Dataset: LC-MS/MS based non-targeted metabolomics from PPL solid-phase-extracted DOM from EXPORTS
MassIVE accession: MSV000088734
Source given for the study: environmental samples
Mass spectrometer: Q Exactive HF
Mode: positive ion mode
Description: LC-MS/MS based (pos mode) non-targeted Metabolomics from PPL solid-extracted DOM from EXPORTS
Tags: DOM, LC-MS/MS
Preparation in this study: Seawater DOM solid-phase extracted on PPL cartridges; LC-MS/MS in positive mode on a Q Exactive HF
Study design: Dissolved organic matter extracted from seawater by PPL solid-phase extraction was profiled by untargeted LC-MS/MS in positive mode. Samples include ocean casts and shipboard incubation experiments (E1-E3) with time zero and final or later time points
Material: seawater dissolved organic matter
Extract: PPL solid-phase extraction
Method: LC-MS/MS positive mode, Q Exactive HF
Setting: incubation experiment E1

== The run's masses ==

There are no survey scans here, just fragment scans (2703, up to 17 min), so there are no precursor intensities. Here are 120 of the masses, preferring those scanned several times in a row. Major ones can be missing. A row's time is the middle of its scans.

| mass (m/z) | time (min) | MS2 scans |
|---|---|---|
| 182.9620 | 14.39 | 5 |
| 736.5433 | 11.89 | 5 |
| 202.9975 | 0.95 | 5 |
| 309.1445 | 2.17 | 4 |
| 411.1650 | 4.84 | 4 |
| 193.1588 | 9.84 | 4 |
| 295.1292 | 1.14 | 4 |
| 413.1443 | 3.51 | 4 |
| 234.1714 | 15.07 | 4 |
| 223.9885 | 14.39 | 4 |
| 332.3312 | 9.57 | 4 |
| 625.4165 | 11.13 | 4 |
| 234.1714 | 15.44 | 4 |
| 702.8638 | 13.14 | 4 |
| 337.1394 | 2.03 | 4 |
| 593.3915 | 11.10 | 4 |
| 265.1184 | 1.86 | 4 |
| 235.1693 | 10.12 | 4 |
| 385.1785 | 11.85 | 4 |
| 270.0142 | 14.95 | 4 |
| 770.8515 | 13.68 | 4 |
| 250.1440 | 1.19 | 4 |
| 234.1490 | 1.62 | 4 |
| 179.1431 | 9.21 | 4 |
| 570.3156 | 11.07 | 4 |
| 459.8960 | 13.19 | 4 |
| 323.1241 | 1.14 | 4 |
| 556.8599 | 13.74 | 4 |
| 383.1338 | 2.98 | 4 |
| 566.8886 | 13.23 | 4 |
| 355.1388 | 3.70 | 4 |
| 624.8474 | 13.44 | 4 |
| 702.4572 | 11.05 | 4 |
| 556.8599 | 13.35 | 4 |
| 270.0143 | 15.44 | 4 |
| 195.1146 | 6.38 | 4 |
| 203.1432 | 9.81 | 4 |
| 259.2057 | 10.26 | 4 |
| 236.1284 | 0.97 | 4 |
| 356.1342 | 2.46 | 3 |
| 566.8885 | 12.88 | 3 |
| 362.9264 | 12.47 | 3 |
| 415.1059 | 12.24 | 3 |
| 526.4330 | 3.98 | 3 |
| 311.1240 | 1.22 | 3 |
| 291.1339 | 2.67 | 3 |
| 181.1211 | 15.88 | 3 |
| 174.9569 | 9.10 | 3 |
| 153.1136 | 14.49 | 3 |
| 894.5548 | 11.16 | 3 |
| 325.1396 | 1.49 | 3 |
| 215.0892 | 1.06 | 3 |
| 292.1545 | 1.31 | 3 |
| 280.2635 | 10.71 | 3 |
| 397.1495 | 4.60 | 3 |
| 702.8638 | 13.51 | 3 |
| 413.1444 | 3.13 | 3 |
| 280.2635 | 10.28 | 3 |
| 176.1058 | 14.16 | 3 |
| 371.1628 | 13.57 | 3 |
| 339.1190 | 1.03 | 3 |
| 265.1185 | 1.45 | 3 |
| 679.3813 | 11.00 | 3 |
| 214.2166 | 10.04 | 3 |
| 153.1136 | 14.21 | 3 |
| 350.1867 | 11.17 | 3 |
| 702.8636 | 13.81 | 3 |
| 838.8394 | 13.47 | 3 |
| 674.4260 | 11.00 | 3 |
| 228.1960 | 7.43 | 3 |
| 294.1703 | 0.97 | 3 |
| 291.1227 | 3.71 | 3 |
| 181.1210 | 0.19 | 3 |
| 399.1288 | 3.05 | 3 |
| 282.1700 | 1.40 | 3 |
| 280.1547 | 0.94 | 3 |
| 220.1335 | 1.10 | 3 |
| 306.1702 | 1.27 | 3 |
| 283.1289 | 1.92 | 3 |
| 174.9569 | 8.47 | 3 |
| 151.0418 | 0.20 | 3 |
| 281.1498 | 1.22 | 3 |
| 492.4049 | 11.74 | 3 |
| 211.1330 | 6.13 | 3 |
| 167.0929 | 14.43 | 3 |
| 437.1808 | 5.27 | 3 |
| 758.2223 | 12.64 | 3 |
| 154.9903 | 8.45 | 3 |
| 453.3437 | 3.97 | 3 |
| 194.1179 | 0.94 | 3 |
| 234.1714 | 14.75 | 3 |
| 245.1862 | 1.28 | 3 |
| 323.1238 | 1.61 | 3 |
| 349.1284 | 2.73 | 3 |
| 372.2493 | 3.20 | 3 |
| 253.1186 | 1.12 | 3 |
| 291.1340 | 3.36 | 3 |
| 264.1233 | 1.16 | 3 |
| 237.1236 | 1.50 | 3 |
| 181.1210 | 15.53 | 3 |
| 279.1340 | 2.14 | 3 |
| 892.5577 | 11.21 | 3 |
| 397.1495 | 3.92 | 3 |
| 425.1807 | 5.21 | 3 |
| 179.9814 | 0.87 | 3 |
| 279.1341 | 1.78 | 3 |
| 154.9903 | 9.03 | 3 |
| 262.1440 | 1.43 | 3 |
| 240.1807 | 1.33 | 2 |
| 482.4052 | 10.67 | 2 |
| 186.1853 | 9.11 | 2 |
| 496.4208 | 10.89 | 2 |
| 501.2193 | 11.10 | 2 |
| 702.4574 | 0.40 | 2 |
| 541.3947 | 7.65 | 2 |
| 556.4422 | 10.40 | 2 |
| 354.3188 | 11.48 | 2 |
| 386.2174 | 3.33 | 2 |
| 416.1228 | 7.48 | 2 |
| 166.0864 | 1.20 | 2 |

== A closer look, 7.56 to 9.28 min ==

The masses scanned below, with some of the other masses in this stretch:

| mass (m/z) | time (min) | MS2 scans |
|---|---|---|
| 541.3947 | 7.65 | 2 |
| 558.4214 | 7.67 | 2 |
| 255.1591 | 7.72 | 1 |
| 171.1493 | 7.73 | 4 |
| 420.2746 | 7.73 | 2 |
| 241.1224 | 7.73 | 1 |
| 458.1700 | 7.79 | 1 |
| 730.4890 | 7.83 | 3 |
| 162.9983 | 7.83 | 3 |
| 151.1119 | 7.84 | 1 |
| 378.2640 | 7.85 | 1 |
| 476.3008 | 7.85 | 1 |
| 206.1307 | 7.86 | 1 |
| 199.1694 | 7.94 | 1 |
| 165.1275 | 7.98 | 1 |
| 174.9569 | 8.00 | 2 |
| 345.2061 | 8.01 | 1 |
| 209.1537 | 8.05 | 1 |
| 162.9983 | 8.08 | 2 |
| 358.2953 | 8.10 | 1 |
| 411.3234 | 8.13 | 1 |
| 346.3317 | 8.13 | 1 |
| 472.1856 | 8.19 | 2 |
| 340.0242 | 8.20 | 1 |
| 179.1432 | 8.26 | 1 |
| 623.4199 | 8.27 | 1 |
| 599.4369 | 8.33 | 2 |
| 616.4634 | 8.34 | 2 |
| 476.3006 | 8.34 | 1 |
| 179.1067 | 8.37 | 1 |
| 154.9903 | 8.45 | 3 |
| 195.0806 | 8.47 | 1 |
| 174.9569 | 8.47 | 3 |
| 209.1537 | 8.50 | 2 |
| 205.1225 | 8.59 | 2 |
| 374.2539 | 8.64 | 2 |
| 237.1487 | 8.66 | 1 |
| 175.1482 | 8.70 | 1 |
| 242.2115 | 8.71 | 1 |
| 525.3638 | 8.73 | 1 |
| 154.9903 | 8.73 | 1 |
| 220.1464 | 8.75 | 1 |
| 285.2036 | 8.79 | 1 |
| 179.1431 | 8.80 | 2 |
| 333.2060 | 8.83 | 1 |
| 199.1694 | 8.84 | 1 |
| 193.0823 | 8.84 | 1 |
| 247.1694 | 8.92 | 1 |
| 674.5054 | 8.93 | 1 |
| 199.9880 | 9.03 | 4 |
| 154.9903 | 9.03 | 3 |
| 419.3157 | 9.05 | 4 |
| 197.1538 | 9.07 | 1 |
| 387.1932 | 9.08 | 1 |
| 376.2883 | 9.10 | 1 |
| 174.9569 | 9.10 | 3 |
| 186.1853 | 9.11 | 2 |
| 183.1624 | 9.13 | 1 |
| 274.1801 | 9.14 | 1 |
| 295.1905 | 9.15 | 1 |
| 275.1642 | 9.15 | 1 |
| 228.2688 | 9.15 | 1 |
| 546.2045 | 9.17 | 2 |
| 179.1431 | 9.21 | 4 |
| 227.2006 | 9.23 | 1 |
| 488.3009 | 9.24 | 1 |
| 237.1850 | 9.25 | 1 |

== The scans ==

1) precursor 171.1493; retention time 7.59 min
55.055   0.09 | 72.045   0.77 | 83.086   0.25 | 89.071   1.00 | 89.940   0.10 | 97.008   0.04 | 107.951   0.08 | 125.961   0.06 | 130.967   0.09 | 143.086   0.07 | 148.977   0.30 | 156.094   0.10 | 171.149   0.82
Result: C9H19N2O+; most likely C9H18N2O as [M+H]+. No structure assigned.
Candidates for C9H18N2O [M+H]+, with the chance of each: 3-Cyclohexyl-1,1-dimethylurea, CN(C)C(=O)NC1CCCCC1 (0.50) | other (0.50)
Peaks: 55.055 = C4H7+ (C5H12N2O lost) | 72.045 = C3H6NO+ (C6H13N lost) | 83.086 = C6H11+ (C3H8N2O lost) | 89.071 = C3H9N2O+ (C6H10 lost) | 171.149 = C9H19N2O+ (precursor)

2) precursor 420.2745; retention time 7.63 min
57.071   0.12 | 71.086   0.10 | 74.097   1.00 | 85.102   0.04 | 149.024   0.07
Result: Best ion formula, uncertain: C24H38NO5+. This ion alone may not settle the call.
Peaks: 57.071 = C4H9+ | 71.086 = C5H11+ | 74.097 = C4H12N+ | 149.024 = C8H5O3+

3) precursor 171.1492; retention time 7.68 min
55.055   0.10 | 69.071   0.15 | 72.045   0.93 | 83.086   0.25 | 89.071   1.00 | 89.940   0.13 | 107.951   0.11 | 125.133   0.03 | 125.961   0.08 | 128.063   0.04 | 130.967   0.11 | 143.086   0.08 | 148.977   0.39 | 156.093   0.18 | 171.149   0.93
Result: C9H19N2O+; most likely C9H18N2O as [M+H]+. No structure assigned.
Candidates for C9H18N2O [M+H]+, with the chance of each: 3-Cyclohexyl-1,1-dimethylurea, CN(C)C(=O)NC1CCCCC1 (0.49) | other (0.51)
Peaks: 55.055 = C4H7+ (C5H12N2O lost) | 69.071 = C5H9+ (C4H10N2O lost) | 72.045 = C3H6NO+ (C6H13N lost) | 83.086 = C6H11+ (C3H8N2O lost) | 89.071 = C3H9N2O+ (C6H10 lost) | 171.149 = C9H19N2O+ (precursor)

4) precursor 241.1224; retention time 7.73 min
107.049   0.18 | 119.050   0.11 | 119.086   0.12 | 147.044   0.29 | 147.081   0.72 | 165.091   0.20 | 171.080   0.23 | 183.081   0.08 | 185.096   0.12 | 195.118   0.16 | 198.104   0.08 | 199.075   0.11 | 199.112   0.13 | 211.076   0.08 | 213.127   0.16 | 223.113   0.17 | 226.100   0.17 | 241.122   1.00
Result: Composition C16H17O2+; not identified further.
Peaks: 107.049 = C7H7O+ (C9H10O lost) | 119.050 = C8H7O+ (C8H10O lost) | 119.086 = C9H11+ (C7H6O2 lost) | 147.044 = C9H7O2+ (C7H10 lost) | 147.081 = C10H11O+ (C6H6O lost) | 165.091 = C10H13O2+ (C6H4 lost) | 171.080 = C12H11O+ (C4H6O lost) | 183.081 = C13H11O+ (C3H6O lost) | 185.096 = C13H13O+ (C3H4O lost) | 195.118 = C15H15+ (CH2O2 lost) | 198.104 = C14H14O+• | 199.075 = C13H11O2+ (C3H6 lost) | 199.112 = C14H15O+ (C2H2O lost) | 211.076 = C14H11O2+ (C2H6 lost) | 213.127 = C15H17O+ (CO lost) | 223.113 = C16H15O+ (H2O lost) | 226.100 = C15H14O2+• | 241.122 = C16H17O2+ (precursor)

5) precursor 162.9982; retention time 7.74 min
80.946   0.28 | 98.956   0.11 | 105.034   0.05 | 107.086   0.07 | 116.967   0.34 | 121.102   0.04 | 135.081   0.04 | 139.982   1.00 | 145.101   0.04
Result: Likely inorganic or metal-containing ion. This scan alone may not settle the call.

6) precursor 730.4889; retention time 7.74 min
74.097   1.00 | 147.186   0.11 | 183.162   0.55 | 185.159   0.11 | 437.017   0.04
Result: Tentative formulas, best first: C42H68NO9+, score 0.46. Low-mass fragments fit 74.097 C4H12N+.

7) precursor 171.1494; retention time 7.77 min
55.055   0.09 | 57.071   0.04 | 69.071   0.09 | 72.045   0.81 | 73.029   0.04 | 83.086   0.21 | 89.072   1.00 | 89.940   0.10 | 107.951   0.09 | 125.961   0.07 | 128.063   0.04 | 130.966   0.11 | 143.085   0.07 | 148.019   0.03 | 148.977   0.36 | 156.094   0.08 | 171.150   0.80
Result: C9H19N2O+; most likely C9H18N2O as [M+H]+. No structure assigned.
Candidates for C9H18N2O [M+H]+, with the chance of each: 3-Cyclohexyl-1,1-dimethylurea, CN(C)C(=O)NC1CCCCC1 (0.49) | other (0.51)
Peaks: 55.055 = C4H7+ (C5H12N2O lost) | 57.071 = C4H9+ (C5H10N2O lost) | 69.071 = C5H9+ (C4H10N2O lost) | 72.045 = C3H6NO+ (C6H13N lost) | 83.086 = C6H11+ (C3H8N2O lost) | 89.072 = C3H9N2O+ (C6H10 lost) | 171.150 = C9H19N2O+ (precursor)

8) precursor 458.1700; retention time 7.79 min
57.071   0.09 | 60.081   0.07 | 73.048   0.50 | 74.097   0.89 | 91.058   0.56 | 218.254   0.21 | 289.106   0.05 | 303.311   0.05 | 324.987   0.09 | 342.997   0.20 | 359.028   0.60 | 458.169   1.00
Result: Low-mass fragments fit 74.097 C4H12N+, 60.081 C3H10N+.

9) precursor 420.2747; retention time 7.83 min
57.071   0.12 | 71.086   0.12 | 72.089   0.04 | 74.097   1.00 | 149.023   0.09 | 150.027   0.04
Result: Best ion formula, uncertain: C24H38NO5+. This ion alone may not settle the call.
Peaks: 57.071 = C4H9+ | 71.086 = C5H11+ | 74.097 = C4H12N+ | 149.023 = C8H5O3+

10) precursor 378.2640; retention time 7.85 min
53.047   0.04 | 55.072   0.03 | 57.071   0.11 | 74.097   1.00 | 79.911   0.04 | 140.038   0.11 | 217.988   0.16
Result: Best ion formula, uncertain: C22H36NO4+.
Candidates for C22H35NO4 [M+H]+, with the chance of each: p-nitrophenyl palmitate, CCCCCCCCCCCCCCCC(=O)Oc1ccc([N+](=O)[O-])cc1 (0.11) | 4-[11-(butylamino)-11-oxoundecoxy]benzoic acid, CCCCNC(=O)CCCCCCCCCCOc1ccc(C(=O)O)cc1 (0.04) | other (0.85)
Peaks: 57.071 = C4H9+ | 74.097 = C4H12N+

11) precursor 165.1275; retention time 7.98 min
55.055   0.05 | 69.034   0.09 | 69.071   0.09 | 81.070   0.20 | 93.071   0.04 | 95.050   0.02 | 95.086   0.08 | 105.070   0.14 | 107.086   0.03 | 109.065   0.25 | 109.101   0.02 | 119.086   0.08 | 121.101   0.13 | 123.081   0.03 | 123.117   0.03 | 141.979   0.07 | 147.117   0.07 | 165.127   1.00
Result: Composition C11H17O+; not identified further.
Peaks: 55.055 = C4H7+ (C7H10O lost) | 69.034 = C4H5O+ (C7H12 lost) | 69.071 = C5H9+ (C6H8O lost) | 81.070 = C6H9+ (C5H8O lost) | 93.071 = C7H9+ (C4H8O lost) | 95.050 = C6H7O+ (C5H10 lost) | 95.086 = C7H11+ (C4H6O lost) | 105.070 = C8H9+ (C3H8O lost) | 107.086 = C8H11+ (C3H6O lost) | 109.065 = C7H9O+ (C4H8 lost) | 109.101 = C8H13+ (C3H4O lost) | 119.086 = C9H11+ (C2H6O lost) | 121.101 = C9H13+ (C2H4O lost) | 123.081 = C8H11O+ (C3H6 lost) | 123.117 = C9H15+ (C2H2O lost) | 147.117 = C11H15+ (H2O lost) | 165.127 = C11H17O+ (precursor)

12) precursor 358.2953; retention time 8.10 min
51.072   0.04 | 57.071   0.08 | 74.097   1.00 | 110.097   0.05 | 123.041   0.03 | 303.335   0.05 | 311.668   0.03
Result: Composition C20H40NO4+; not identified further.
Peaks: 57.071 = C4H9+ | 74.097 = C4H12N+ | 110.097 = C7H12N+

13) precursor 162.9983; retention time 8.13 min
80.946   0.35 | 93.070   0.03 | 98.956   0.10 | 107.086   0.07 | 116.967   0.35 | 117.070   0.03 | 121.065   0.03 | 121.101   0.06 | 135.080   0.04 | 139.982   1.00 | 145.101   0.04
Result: Likely inorganic or metal-containing ion. This scan alone may not settle the call.

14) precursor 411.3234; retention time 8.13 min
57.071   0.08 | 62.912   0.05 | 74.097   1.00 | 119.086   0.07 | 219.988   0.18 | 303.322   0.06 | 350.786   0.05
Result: Low-mass fragments fit 119.086 C9H11+, 74.097 C4H12N+.

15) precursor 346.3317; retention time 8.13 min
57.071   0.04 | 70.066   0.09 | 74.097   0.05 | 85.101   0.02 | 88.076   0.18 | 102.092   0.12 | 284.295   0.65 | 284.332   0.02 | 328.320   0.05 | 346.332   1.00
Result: [M+H]+ of C20H43NO3; a weak lead is 2-[2-(2-hydroxyethoxy)ethyl-tetradecylamino]ethanol, CCCCCCCCCCCCCCN(CCO)CCOCCO or something close to it.
Peaks: 57.071 = C4H9+ | 70.066 = C4H8N+ | 74.097 = C4H12N+ | 88.076 = C4H10NO+ | 102.092 = C5H12NO+ | 284.295 = C18H38NO+ (C2H6O2 lost) | 346.332 = C20H44NO3+ (precursor)

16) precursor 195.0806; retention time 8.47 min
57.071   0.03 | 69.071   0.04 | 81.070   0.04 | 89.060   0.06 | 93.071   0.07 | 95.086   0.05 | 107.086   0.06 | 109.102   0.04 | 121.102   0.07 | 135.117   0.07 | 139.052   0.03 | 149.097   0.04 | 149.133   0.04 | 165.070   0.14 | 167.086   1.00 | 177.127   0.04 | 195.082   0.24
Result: Composition C14H11O+; not identified further.
Peaks: 165.070 = C13H9+ (CH2O lost) | 167.086 = C13H11+ (CO lost) | 195.082 = C14H11O+ (precursor)

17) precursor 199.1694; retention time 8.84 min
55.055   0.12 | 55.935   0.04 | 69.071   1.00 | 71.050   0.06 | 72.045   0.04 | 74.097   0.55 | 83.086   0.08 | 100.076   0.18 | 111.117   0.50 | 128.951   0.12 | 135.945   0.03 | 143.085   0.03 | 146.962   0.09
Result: Composition C12H23O2+; not identified further.
Candidates, with the chance of each: CC(C)C(=O)OCC(C)(C)C(O)C(C)C as [M+H-H2O]+ (0.12) | [(E)-6-methylhept-4-enyl] 2-methylpropanoate, CC(C)C=CCCCOC(=O)C(C)C as [M+H]+ (0.03) | other (0.85)
Peaks: 55.055 = C4H7+ (C8H16O2 lost) | 69.071 = C5H9+ (C7H14O2 lost) | 71.050 = C4H7O+ (C8H16O lost) | 83.086 = C6H11+ (C6H12O2 lost) | 111.117 = C8H15+ (C4H8O2 lost)

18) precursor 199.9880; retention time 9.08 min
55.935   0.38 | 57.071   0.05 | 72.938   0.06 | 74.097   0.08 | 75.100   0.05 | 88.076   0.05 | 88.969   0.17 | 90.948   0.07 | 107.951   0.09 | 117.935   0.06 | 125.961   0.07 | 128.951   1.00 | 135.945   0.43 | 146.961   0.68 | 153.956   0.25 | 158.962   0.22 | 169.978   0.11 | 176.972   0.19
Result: Likely inorganic or metal-containing ion.

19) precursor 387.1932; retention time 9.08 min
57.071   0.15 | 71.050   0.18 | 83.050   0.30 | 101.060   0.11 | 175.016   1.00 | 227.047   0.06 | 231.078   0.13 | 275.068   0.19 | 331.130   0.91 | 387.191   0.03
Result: Best ion formula, uncertain: C21H27N2O5+.
Peaks: 57.071 = C4H9+ | 71.050 = C4H7O+ | 83.050 = C5H7O+ | 101.060 = C5H9O2+ | 275.068 = C13H11N2O5+ (C8H16 lost) | 331.130 = C17H19N2O5+ (C4H8 lost) | 387.191 = C21H27N2O5+ (precursor)

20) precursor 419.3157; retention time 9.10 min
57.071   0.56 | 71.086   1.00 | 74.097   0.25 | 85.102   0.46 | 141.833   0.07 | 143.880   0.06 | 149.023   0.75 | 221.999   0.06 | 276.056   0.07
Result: C26H43O4+; most likely C26H42O4 as [M+H]+. No structure assigned. Class: Benzene and substituted derivatives.
Peaks: 57.071 = C4H9+ | 71.086 = C5H11+ | 85.102 = C6H13+ | 149.023 = C8H5O3+

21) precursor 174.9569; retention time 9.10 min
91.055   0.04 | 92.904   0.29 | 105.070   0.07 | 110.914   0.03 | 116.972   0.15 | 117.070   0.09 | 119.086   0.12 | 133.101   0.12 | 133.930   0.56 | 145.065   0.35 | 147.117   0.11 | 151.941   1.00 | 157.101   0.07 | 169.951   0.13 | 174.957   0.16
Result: Likely inorganic or metal-containing ion.

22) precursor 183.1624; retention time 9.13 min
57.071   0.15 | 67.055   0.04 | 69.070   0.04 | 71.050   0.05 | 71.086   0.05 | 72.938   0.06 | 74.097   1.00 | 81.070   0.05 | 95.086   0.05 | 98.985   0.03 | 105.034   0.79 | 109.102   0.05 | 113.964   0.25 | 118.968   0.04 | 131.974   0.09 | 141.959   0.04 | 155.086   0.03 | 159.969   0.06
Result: Low-mass fragments fit 109.102 C8H13+, 74.097 C4H12N+.

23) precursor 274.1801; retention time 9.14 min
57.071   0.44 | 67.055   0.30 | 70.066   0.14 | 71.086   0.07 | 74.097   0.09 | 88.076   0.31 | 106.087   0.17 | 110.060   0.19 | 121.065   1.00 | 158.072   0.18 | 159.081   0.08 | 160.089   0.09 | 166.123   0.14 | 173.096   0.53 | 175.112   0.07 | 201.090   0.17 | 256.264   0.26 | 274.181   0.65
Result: C17H24NO2+; most likely C17H23NO2 as [M+H]+. No structure assigned. Class: Phenol ethers.
Candidates for C17H23NO2 [M+H]+, with the chance of each: 6-(4-methoxyphenyl)-N-(2-methylpropyl)hexa-3,5-dienamide, COc1ccc(C=CC=CCC(=O)NCC(C)C)cc1 (0.39) | other (0.61)
Peaks: 57.071 = C4H9+ | 67.055 = C5H7+ | 70.066 = C4H8N+ | 71.086 = C5H11+ | 74.097 = C4H12N+ | 88.076 = C4H10NO+ (C13H14O lost) | 106.087 = C4H12NO2+ (C13H12 lost) | 110.060 = C6H8NO+ (C11H16O lost) | 121.065 = C8H9O+ (C9H15NO lost) | 158.072 = C11H10O+• | 159.081 = C11H11O+ (C6H13NO lost) | 166.123 = C10H16NO+ (C7H8O lost) | 173.096 = C12H13O+ (C5H11NO lost) | 175.112 = C12H15O+ (C5H9NO lost) | 274.181 = C17H24NO2+ (precursor)

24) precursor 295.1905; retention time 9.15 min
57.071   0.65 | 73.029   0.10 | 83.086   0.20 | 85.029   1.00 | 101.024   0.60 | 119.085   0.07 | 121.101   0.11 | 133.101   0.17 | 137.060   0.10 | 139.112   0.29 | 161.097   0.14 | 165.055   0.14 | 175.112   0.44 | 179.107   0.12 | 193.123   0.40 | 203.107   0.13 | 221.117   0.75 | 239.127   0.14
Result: C17H27O4+; most likely C17H26O4 as [M+H]+. No structure assigned.
Peaks: 57.071 = C4H9+ | 73.029 = C3H5O2+ | 83.086 = C6H11+ | 85.029 = C4H5O2+ | 101.024 = C4H5O3+ (C13H22O lost) | 119.085 = C9H11+ (C8H16O4 lost) | 121.101 = C9H13+ (C8H14O4 lost) | 133.101 = C10H13+ (C7H14O4 lost) | 137.060 = C8H9O2+ (C9H18O2 lost) | 139.112 = C9H15O+ (C8H12O3 lost) | 161.097 = C11H13O+ (C6H14O3 lost) | 165.055 = C9H9O3+ (C8H18O lost) | 175.112 = C12H15O+ (C5H12O3 lost) | 179.107 = C11H15O2+ (C6H12O2 lost) | 193.123 = C12H17O2+ (C5H10O2 lost) | 221.117 = C13H17O3+ (C4H10O lost)

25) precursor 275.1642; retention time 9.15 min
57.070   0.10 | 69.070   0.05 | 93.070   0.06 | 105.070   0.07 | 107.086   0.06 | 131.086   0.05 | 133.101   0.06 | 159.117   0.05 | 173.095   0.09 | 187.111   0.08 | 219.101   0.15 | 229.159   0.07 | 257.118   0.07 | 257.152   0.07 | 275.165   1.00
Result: Composition C17H23O3+; not identified further.
Candidates, with the chance of each: CC1(C(=O)O)CCCC2(C)C3=CC(=O)CCC3=CCC12 as [M+H]+ (0.46) | CC12CCC(=O)C=C1CCC1C2=CCCC1(C)C(=O)O as [M+H]+ (0.05) | Dehydrocineromycin B, CC1=CCCC(C)C(C)OC(=O)C=CC(C)(O)C=CC1=O as [M+H-H2O]+ (0.04) | other (0.45)
Peaks: 57.070 = C4H9+ | 69.070 = C5H9+ | 93.070 = C7H9+ (C10H14O3 lost) | 105.070 = C8H9+ (C9H14O3 lost) | 107.086 = C8H11+ (C9H12O3 lost) | 131.086 = C10H11+ (C7H12O3 lost) | 133.101 = C10H13+ (C7H10O3 lost) | 159.117 = C12H15+ (C5H8O3 lost) | 187.111 = C13H15O+ (C4H8O2 lost) | 229.159 = C16H21O+ (CH2O2 lost) | 275.165 = C17H23O3+ (precursor)

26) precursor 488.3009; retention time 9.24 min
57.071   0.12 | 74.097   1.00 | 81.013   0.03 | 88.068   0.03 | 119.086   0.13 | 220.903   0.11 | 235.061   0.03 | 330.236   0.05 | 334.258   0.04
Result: Tentative formulas, best first: C28H42NO6+, score 0.47. Low-mass fragments fit 119.086 C9H11+, 74.097 C4H12N+.

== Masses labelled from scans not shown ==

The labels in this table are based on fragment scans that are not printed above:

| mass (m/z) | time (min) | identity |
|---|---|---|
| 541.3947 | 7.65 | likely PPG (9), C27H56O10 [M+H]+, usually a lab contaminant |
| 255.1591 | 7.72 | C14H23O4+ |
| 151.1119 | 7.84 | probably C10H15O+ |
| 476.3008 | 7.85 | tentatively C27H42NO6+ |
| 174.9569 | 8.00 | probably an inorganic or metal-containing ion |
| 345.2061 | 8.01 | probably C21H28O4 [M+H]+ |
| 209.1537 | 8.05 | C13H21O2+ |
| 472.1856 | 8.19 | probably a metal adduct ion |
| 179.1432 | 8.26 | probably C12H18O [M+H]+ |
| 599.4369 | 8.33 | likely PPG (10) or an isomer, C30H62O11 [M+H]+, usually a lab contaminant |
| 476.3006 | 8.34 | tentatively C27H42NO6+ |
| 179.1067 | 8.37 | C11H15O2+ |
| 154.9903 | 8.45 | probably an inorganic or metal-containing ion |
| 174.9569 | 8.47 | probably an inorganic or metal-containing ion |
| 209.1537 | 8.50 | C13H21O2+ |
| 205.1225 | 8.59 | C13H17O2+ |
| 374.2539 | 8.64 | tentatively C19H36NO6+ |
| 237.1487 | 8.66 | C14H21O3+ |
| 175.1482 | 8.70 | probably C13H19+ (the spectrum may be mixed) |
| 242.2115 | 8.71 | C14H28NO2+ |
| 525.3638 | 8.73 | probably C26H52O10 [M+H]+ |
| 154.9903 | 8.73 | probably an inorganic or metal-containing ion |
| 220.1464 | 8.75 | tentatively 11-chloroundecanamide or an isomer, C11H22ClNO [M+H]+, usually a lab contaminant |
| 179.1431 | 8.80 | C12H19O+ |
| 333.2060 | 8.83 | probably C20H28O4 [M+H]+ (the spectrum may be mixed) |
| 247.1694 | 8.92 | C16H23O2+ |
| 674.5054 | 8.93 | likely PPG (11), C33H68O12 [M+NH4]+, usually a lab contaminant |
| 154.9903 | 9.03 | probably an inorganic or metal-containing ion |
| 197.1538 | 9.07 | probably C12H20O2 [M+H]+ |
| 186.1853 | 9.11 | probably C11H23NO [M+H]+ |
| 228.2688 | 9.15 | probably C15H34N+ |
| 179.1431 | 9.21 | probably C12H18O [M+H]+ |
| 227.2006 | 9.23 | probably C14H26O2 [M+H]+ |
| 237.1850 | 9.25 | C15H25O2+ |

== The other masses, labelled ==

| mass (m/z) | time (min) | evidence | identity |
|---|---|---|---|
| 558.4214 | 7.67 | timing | probably [M+NH4]+ of the molecule that gives 541.3947 (likely PPG (9)), usually a lab contaminant |
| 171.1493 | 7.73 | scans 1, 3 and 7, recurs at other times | probably C9H18N2O [M+H]+ (perhaps background, or a peak's tail) |
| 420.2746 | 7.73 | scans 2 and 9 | tentatively C24H38NO5+ |
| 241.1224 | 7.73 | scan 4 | C16H17O2+ |
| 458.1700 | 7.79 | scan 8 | unknown |
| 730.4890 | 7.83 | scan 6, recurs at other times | unknown (perhaps background, or a peak's tail) |
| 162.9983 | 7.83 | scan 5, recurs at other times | probably an inorganic or metal-containing ion (perhaps background, or a peak's tail) |
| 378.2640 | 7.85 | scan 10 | tentatively C22H36NO4+ |
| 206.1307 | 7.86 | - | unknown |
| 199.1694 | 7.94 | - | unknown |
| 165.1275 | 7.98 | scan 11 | C11H17O+ |
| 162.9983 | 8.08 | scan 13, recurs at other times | probably an inorganic or metal-containing ion (perhaps background, or a peak's tail) |
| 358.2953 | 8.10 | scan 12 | C20H40NO4+ |
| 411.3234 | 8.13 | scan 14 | unknown |
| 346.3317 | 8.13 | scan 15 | tentatively 2-[2-(2-hydroxyethoxy)ethyl-tetradecylamino]ethanol or an isomer, C20H43NO3 [M+H]+, usually a lab contaminant |
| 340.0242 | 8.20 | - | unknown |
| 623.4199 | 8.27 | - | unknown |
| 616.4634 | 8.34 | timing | probably [M+NH4]+ of the molecule that gives 599.4369 (likely PPG (10) or an isomer), usually a lab contaminant |
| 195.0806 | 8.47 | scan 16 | C14H11O+ |
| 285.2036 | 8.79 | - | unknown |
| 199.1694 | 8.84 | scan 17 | C12H23O2+ |
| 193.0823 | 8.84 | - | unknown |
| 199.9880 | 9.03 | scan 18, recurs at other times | probably an inorganic or metal-containing ion (perhaps background, or a peak's tail) |
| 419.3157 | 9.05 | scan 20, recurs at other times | probably C26H42O4 [M+H]+ (perhaps background, or a peak's tail) |
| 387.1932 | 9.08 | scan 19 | tentatively C21H27N2O5+ |
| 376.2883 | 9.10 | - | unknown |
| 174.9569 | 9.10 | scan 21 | probably an inorganic or metal-containing ion |
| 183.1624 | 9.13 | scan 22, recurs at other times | unknown (perhaps background, or a peak's tail) |
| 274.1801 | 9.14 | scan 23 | probably C17H23NO2 [M+H]+ |
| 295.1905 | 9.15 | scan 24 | probably C17H26O4 [M+H]+ |
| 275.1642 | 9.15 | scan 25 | C17H23O3+ |
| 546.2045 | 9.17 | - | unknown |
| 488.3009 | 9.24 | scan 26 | unknown |

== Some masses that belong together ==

- At 7.65 min, 2 masses probably come from one molecule, likely PPG (9) (C27H56O10), usually a lab contaminant: 541.3947 [M+H]+ and 558.4214 [M+NH4]+.
- At 8.33 min, 2 masses probably come from one molecule, likely PPG (10) or an isomer (C30H62O11), usually a lab contaminant: 599.4369 [M+H]+ and 616.4634 [M+NH4]+.